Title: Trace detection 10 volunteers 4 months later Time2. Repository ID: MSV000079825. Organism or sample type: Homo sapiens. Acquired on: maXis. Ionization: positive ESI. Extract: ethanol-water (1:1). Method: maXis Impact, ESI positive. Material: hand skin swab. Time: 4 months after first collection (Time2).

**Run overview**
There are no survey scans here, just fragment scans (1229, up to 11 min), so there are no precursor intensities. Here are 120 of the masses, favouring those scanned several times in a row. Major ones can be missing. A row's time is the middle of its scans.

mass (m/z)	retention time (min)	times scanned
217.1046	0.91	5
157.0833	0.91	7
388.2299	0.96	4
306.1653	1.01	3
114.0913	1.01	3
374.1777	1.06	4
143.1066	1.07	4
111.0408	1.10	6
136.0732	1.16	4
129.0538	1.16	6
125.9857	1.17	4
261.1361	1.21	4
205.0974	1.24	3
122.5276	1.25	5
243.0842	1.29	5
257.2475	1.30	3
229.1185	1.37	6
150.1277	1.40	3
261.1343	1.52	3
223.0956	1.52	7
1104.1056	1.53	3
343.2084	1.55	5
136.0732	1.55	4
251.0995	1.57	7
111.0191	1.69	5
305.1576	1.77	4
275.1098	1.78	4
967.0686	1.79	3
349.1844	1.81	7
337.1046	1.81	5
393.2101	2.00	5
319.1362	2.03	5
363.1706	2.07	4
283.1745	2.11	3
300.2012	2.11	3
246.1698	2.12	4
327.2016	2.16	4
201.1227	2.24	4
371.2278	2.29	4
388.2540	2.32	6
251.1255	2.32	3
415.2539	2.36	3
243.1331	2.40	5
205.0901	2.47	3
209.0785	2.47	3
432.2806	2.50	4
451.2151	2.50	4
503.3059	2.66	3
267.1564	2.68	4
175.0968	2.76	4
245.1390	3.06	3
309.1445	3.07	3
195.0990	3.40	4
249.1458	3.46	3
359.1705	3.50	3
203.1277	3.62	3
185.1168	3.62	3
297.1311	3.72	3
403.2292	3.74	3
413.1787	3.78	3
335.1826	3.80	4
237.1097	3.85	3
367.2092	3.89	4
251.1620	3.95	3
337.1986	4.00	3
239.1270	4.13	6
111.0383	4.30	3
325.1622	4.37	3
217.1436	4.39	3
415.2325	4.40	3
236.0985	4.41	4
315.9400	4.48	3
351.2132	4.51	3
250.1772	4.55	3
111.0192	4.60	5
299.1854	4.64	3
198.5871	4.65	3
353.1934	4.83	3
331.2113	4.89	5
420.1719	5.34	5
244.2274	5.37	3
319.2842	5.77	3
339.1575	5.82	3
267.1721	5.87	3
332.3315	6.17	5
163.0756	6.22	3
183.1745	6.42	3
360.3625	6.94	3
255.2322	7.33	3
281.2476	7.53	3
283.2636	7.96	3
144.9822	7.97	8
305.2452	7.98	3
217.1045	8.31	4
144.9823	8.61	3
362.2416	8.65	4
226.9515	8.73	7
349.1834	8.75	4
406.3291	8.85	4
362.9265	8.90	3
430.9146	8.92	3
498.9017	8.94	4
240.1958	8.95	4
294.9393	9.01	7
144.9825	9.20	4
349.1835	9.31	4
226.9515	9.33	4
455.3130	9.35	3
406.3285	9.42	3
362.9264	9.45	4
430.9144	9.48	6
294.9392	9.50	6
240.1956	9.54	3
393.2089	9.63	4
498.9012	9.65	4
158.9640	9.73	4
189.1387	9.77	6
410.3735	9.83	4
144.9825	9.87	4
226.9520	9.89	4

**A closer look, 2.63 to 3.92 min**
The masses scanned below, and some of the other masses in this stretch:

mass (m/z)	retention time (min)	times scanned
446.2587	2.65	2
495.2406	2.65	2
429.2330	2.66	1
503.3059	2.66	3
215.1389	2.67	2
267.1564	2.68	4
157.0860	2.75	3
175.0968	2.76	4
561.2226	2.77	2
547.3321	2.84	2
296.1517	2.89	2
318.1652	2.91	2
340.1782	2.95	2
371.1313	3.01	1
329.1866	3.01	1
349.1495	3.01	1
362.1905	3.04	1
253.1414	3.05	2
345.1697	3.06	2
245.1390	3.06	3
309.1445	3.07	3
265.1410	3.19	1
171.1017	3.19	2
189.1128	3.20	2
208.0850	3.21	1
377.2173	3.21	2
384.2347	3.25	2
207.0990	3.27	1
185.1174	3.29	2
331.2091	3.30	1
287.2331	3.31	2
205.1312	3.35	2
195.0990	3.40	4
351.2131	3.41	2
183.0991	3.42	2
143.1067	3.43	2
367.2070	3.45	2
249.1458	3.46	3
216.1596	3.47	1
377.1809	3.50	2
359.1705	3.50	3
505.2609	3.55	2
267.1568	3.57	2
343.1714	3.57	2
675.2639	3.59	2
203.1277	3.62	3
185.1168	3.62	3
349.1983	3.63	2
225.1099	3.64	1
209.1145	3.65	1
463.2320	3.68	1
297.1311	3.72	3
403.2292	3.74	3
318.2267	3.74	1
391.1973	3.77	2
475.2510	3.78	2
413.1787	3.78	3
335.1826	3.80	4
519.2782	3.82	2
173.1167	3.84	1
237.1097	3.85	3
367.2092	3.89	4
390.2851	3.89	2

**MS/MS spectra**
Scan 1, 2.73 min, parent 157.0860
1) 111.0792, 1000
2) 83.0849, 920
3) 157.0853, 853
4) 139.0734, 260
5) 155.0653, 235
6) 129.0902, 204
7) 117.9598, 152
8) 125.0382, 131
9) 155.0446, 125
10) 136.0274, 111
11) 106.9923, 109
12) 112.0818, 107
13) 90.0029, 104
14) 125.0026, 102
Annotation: Composition C8H13O3+; not identified further. (p = 0.99).
Peaks: 157.0853: C8H13O3+ (precursor); 139.0734: C8H11O2+; 129.0902: C7H13O2+; 111.0792: C7H11O+; 83.0849: C6H11+

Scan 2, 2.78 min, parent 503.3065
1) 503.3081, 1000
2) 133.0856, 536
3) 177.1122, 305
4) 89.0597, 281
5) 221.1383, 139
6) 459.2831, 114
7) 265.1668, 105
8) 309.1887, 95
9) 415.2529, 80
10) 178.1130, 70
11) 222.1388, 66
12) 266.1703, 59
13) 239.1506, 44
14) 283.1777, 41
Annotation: Best structure, with high confidence: undecaethylene glycol, OCCOCCOCCOCCOCCOCCOCCOCCOCCOCCOCCO (C22H46O12, [M+H]+). (p = 0.90). Class: Organooxygen compounds.
Peaks: 503.3081: C22H47O12+ (precursor); 459.2831: C20H43O11+; 415.2529: C18H39O10+; 309.1887: C14H29O7+; 283.1777: C12H27O7+; 265.1668: C12H25O6+; 239.1506: C10H23O6+; 221.1383: C10H21O5+; 177.1122: C8H17O4+; 133.0856: C6H13O3+; 89.0597: C4H9O2+
Possible structures for C22H46O12 [M+H]+ (probability): undecaethylene glycol, OCCOCCOCCOCCOCCOCCOCCOCCOCCOCCOCCO, p=90%; none of these, p=10%

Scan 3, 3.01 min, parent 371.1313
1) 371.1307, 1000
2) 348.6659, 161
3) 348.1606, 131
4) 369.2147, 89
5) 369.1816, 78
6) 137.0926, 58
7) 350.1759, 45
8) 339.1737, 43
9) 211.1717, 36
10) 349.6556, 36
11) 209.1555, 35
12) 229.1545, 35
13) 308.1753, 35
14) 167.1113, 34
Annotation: Best ion formula, uncertain: C15H24NaO9+. This ion alone may not settle the call.

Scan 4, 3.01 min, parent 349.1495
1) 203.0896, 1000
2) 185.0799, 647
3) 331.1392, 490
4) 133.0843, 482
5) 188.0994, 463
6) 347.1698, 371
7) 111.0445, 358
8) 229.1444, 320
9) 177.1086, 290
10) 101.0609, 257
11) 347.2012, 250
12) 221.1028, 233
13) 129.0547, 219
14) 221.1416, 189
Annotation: Best ion formula, uncertain: C15H25O9+. (p = 0.75).
Peaks: 331.1392: C15H23O8+; 229.1444: C12H21O4+; 221.1028: C9H17O6+; 203.0896: C9H15O5+; 185.0799: C9H13O4+; 133.0843: C6H13O3+; 129.0547: C6H9O3+; 111.0445: C6H7O2+; 101.0609: C5H9O2+
Possible structures for C15H24O9 [M+H]+ (probability): C=CC(=O)OCC(O)COCC(O)COCC(O)COC(=O)C=C, p=38%; O=C(O)C=CCC(O)COCC(O)COCC(O)CC=CC(=O)O, p=5%; C=CC(=O)OCC(O)COCC(O)COCC(O)CC(=C)C(=O)O, p=3%; none of these, p=54%

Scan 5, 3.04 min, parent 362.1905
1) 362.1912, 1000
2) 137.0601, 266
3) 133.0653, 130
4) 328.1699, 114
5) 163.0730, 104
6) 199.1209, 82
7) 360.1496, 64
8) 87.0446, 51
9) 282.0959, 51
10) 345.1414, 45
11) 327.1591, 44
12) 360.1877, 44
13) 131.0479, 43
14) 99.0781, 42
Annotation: Best ion formula, uncertain: C20H28NO5+. This ion alone may not settle the call. (p = 0.60).
Peaks: 327.1591: C20H23O4+; 137.0601: C8H9O2+; 133.0653: C9H9O+; 131.0479: C9H7O+; 87.0446: C4H7O2+

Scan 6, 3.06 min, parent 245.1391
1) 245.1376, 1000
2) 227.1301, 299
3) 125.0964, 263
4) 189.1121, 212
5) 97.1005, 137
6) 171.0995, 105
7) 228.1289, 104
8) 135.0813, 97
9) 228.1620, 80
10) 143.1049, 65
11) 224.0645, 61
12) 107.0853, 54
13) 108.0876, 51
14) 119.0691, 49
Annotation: Composition C12H21O5+; not identified further. (p = 0.91).
Peaks: 245.1376: C12H21O5+ (precursor); 227.1301: C12H19O4+; 189.1121: C9H17O4+; 171.0995: C9H15O3+; 143.1049: C8H15O2+; 135.0813: C9H11O+; 125.0964: C8H13O+; 119.0691: C5H11O3+; 107.0853: C8H11+; 97.1005: C7H13+

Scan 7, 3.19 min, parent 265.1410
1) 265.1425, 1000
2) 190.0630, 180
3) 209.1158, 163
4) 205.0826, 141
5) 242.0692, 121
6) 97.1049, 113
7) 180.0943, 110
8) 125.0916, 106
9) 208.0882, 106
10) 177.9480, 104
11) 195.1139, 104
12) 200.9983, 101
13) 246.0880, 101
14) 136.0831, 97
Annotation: Best ion formula, uncertain: C15H21O4+. A better scan would help confirm this.

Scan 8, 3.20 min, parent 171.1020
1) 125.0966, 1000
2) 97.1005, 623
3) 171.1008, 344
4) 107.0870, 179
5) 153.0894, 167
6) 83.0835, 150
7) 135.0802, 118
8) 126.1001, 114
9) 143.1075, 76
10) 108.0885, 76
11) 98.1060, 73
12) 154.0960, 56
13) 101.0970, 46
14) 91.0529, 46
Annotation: Composition C9H15O3+; not identified further. (p = 0.98).
Peaks: 171.1008: C9H15O3+ (precursor); 153.0894: C9H13O2+; 143.1075: C8H15O2+; 135.0802: C9H11O+; 125.0966: C8H13O+; 107.0870: C8H11+; 101.0970: C6H13O+; 97.1005: C7H13+; 91.0529: C7H7+; 83.0835: C6H11+
Possible structures for C9H14O3 [M+H]+ (probability): 3-butyl-3-methyloxolane-2,5-dione, CCCCC1(C)CC(=O)OC1=O, p=5%; 3,3,4,4-tetramethyloxane-2,6-dione, CC1(C)CC(=O)OC(=O)C1(C)C, p=5%; 3-methyl-3-propyloxane-2,6-dione, CCCC1(C)CCC(=O)OC1=O, p=3%; none of these, p=87%

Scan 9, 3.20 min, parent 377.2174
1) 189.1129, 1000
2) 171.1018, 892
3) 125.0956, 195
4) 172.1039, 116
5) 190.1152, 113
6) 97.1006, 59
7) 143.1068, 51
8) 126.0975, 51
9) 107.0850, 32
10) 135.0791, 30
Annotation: Composition C18H33O8+; not identified further. (p = 1.00). Class: Fatty Acyls.
Peaks: 189.1129: C9H17O4+; 171.1018: C9H15O3+; 143.1068: C8H15O2+; 125.0956: C8H13O+; 97.1006: C7H13+

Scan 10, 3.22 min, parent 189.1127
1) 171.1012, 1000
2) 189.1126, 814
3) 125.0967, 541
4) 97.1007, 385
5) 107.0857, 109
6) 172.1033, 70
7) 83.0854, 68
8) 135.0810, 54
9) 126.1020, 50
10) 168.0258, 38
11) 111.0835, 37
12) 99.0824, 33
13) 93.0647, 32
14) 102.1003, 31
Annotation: Tentatively Azelaic acid, O=C(O)CCCCCCCC(=O)O or a related isomer (C9H16O4, [M+H]+). (p = 0.66). Class: Fatty Acyls.
Peaks: 189.1126: C9H17O4+ (precursor); 171.1012: C9H15O3+; 135.0810: C9H11O+; 125.0967: C8H13O+; 107.0857: C8H11+; 97.1007: C7H13+; 83.0854: C6H11+
Possible structures for C9H16O4 [M+H]+ (probability): Azelaic acid, O=C(O)CCCCCCCC(=O)O, p=34%; none of these, p=66%

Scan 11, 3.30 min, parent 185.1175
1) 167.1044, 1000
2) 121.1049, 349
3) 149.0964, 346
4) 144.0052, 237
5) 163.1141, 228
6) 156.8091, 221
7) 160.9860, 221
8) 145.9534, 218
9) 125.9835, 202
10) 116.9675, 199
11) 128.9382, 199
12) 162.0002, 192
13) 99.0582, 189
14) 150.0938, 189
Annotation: Composition C10H17O3+; not identified further. A better scan would help confirm this. Much of the strong signal is not assigned to this ion.

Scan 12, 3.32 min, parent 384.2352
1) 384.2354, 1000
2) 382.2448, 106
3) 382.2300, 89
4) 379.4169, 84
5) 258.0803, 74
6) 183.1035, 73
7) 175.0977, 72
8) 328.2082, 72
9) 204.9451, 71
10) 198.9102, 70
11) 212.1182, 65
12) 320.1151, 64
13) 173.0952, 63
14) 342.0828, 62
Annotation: Best ion formula, uncertain: C18H35NNaO6+. This ion alone may not settle the call.

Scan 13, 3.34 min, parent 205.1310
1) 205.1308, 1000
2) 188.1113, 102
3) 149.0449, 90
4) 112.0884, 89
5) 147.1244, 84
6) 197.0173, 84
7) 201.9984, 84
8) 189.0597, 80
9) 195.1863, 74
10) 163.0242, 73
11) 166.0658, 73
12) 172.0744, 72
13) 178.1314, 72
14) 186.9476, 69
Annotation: Best ion formula, uncertain: C10H18N2NaO+. This ion alone may not settle the call.

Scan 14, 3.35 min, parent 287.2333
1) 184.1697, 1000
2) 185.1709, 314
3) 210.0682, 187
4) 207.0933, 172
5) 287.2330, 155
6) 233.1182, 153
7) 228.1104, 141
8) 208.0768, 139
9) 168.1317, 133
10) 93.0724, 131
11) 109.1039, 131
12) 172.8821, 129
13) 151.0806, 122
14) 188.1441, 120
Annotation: Best ion formula, uncertain: C15H31N2O3+. Much of the strong signal is not assigned to this ion.

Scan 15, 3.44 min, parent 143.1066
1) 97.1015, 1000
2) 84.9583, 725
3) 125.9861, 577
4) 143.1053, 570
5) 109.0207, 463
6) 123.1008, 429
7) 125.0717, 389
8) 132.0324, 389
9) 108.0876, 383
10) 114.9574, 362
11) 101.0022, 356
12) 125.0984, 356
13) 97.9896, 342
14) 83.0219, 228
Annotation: Composition C8H15O2+; not identified further. Much of the strong signal is not assigned to this ion.

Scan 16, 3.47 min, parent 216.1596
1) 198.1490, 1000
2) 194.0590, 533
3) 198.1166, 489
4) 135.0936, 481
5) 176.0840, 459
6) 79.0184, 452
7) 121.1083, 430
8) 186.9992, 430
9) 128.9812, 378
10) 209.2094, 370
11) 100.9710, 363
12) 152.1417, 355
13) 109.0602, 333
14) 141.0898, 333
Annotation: Best ion formula, uncertain: C11H22NO3+. Much of the strong signal is not assigned to this ion.

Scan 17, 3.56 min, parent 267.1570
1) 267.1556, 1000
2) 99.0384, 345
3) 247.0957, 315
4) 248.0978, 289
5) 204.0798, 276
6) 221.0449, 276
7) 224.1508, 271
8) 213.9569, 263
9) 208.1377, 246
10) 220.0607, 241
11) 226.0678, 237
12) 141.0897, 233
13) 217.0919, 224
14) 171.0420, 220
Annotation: Best ion formula, uncertain: C15H23O4+. A better scan would help confirm this. Much of the strong signal is not assigned to this ion.

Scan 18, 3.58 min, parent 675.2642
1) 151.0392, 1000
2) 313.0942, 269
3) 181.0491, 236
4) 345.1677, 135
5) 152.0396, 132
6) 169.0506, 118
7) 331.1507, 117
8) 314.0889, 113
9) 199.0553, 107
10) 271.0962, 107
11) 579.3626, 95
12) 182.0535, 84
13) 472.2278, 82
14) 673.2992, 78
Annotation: Best ion formula, uncertain: C34H43O14+. (p = 0.58).
Peaks: 345.1677: C20H25O5+; 313.0942: C14H17O8+; 271.0962: C16H15O4+; 181.0491: C9H9O4+; 169.0506: C8H9O4+; 151.0392: C8H7O3+
Possible structures for C34H42O14 [M+H]+ (probability): COc1cc(CC(CO)C(CO)Cc2ccc(OC3OC(COC(=O)c4ccc(O)c(OC)c4)C(O)C(O)C3O)c(OC)c2)ccc1O, p=29%; COc1ccc(C(=O)OCC2OC(Oc3ccc(CC(CO)C(CO)Cc4ccc(O)c(OC)c4)cc3OC)C(O)C(O)C2O)c(O)c1 (in silico), p=3%; none of these, p=68%

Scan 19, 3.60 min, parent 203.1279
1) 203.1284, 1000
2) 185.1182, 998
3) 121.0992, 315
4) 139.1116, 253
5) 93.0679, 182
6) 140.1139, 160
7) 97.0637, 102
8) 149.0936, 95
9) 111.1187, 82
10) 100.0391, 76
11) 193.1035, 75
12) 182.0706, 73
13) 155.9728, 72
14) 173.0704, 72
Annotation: Composition C10H19O4+; not identified further. (p = 1.00).
Peaks: 203.1284: C10H19O4+ (precursor); 185.1182: C10H17O3+; 139.1116: C9H15O+; 121.0992: C9H13+; 97.0637: C6H9O+; 93.0679: C7H9+

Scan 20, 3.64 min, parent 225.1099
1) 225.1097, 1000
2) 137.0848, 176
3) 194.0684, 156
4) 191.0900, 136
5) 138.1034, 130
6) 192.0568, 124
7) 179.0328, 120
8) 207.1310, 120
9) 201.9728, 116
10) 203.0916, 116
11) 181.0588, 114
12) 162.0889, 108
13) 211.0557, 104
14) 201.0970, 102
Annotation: Best ion formula, uncertain: C10H18NaO4+. This ion alone may not settle the call. Much of the strong signal is not assigned to this ion.

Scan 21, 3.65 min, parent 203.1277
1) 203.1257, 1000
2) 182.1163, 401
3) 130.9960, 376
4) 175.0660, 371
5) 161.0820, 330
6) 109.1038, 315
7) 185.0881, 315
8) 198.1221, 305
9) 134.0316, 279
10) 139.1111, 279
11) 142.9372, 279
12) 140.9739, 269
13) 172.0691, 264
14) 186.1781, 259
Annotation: Best ion formula, uncertain: C10H19O4+. Much of the strong signal is not assigned to this ion.

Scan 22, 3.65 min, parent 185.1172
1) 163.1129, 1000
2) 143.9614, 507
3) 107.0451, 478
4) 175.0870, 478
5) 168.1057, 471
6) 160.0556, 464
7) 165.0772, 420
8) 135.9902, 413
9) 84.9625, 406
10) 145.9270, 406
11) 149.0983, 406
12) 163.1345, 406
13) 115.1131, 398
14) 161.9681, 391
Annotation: Best ion formula, uncertain: C10H17O3+. A better scan would help confirm this. Much of the strong signal is not assigned to this ion.

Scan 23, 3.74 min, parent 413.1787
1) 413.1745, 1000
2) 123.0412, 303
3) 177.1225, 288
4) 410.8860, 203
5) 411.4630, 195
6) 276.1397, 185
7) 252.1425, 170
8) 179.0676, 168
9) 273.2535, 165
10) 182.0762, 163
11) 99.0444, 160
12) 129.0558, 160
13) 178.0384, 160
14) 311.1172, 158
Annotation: Best ion formula, uncertain: C18H30NaO9+. This ion alone may not settle the call.

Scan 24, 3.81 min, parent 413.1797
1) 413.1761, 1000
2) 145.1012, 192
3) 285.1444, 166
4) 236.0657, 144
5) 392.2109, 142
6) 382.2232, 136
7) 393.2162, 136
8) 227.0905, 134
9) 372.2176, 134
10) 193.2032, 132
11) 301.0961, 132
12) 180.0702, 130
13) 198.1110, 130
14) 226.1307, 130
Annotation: Best ion formula, uncertain: C18H30NaO9+. This ion alone may not settle the call.

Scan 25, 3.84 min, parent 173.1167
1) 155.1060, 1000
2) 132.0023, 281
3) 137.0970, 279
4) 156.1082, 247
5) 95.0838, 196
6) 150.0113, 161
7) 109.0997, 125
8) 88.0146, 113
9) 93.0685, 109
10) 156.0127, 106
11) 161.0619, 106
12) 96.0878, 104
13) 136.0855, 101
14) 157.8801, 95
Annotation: Likely formula C9H16O3 ([M+H]+, ion C9H17O3+). (p = 0.83).
Peaks: 155.1060: C9H15O2+; 137.0970: C9H13O+; 109.0997: C8H13+; 95.0838: C7H11+; 93.0685: C7H9+

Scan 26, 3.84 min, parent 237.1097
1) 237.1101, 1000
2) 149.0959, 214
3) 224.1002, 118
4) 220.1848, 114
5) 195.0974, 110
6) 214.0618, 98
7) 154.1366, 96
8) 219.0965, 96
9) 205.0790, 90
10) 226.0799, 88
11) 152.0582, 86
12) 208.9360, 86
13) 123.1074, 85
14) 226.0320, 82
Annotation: Best ion formula, uncertain: C11H18NaO4+. This ion alone may not settle the call.

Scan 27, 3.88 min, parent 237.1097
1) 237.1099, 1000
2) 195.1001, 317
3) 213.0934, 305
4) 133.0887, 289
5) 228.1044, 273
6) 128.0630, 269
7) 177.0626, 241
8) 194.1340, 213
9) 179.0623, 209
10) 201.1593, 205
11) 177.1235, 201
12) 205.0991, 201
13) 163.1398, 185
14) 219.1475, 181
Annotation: Best ion formula, uncertain: C11H18NaO4+. This ion alone may not settle the call. Much of the strong signal is not assigned to this ion.

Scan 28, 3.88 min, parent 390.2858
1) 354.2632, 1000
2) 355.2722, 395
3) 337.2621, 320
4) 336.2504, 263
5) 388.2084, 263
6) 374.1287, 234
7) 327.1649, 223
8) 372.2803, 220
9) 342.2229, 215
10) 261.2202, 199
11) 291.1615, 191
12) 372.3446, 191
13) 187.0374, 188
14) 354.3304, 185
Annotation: Best ion formula, uncertain: C20H40NO6+. A better scan would help confirm this. Much of the strong signal is not assigned to this ion.

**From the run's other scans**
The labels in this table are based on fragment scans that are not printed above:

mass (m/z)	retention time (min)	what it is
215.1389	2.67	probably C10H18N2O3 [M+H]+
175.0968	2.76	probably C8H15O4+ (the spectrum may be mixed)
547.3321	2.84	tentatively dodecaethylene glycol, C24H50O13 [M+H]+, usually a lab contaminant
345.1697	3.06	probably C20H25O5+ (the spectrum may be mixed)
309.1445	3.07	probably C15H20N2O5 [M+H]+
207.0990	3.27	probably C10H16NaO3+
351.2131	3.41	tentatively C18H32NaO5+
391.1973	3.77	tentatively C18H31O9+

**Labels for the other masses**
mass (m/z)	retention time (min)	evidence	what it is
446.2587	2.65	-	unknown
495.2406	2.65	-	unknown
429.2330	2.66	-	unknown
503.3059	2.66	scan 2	undecaethylene glycol, C22H46O12 [M+H]+, usually a lab contaminant
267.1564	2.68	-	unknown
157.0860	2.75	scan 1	C8H13O3+
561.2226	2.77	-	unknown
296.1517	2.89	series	likely a PEG-type polymer or detergent, one of a series 44.026 Da apart in neutral mass
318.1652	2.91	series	likely a PEG-type polymer or detergent, one of a series 44.026 Da apart in neutral mass
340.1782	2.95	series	likely a PEG-type polymer or detergent, one of a series 44.026 Da apart in neutral mass
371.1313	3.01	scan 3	tentatively C15H24NaO9+
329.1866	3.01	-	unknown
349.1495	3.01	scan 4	tentatively C15H25O9+
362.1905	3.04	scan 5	tentatively C20H28NO5+, in a PEG-type series, so probably a contaminant
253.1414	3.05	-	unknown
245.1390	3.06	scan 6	C12H21O5+
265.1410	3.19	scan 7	tentatively C15H21O4+
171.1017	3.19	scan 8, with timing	probably [M+H-H2O]+ of the molecule that gives 189.1128 (tentatively Azelaic acid or an isomer)
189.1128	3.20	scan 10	tentatively Azelaic acid or an isomer, C9H16O4 [M+H]+
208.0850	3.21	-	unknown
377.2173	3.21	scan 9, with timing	probably [2M+H]+ of the molecule that gives 189.1128 (tentatively Azelaic acid or an isomer)
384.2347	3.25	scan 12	tentatively C18H35NNaO6+
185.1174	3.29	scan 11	probably C10H17O3+ (the spectrum may be mixed)
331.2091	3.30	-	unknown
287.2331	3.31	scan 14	tentatively C15H31N2O3+ (the spectrum may be mixed)
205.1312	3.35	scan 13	tentatively C10H18N2NaO+
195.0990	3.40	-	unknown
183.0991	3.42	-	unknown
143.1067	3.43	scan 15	probably C8H15O2+ (the spectrum may be mixed)
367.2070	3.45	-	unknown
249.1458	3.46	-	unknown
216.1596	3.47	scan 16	tentatively C11H22NO3+ (the spectrum may be mixed)
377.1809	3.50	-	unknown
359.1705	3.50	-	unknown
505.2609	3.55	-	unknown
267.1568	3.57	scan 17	tentatively C15H23O4+ (the spectrum may be mixed)
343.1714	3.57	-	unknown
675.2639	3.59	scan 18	tentatively C34H43O14+
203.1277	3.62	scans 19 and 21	C10H19O4+
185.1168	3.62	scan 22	tentatively C10H17O3+ (the spectrum may be mixed)
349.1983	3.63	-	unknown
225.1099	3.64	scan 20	tentatively C10H18NaO4+ (the spectrum may be mixed)
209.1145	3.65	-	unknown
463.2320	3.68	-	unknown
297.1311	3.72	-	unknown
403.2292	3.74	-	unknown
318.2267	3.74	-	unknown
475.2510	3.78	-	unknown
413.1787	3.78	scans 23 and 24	tentatively C18H30NaO9+
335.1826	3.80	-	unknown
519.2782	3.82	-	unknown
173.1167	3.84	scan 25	probably C9H16O3 [M+H]+
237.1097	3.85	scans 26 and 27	tentatively C11H18NaO4+
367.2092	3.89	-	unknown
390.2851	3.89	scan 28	tentatively C20H40NO6+ (the spectrum may be mixed)

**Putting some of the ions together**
- At 3.20 min, 3 masses probably come from one molecule, tentatively Azelaic acid or an isomer (C9H16O4): 189.1128 [M+H]+, 171.1017 [M+H-H2O]+ and 377.2173 [2M+H]+.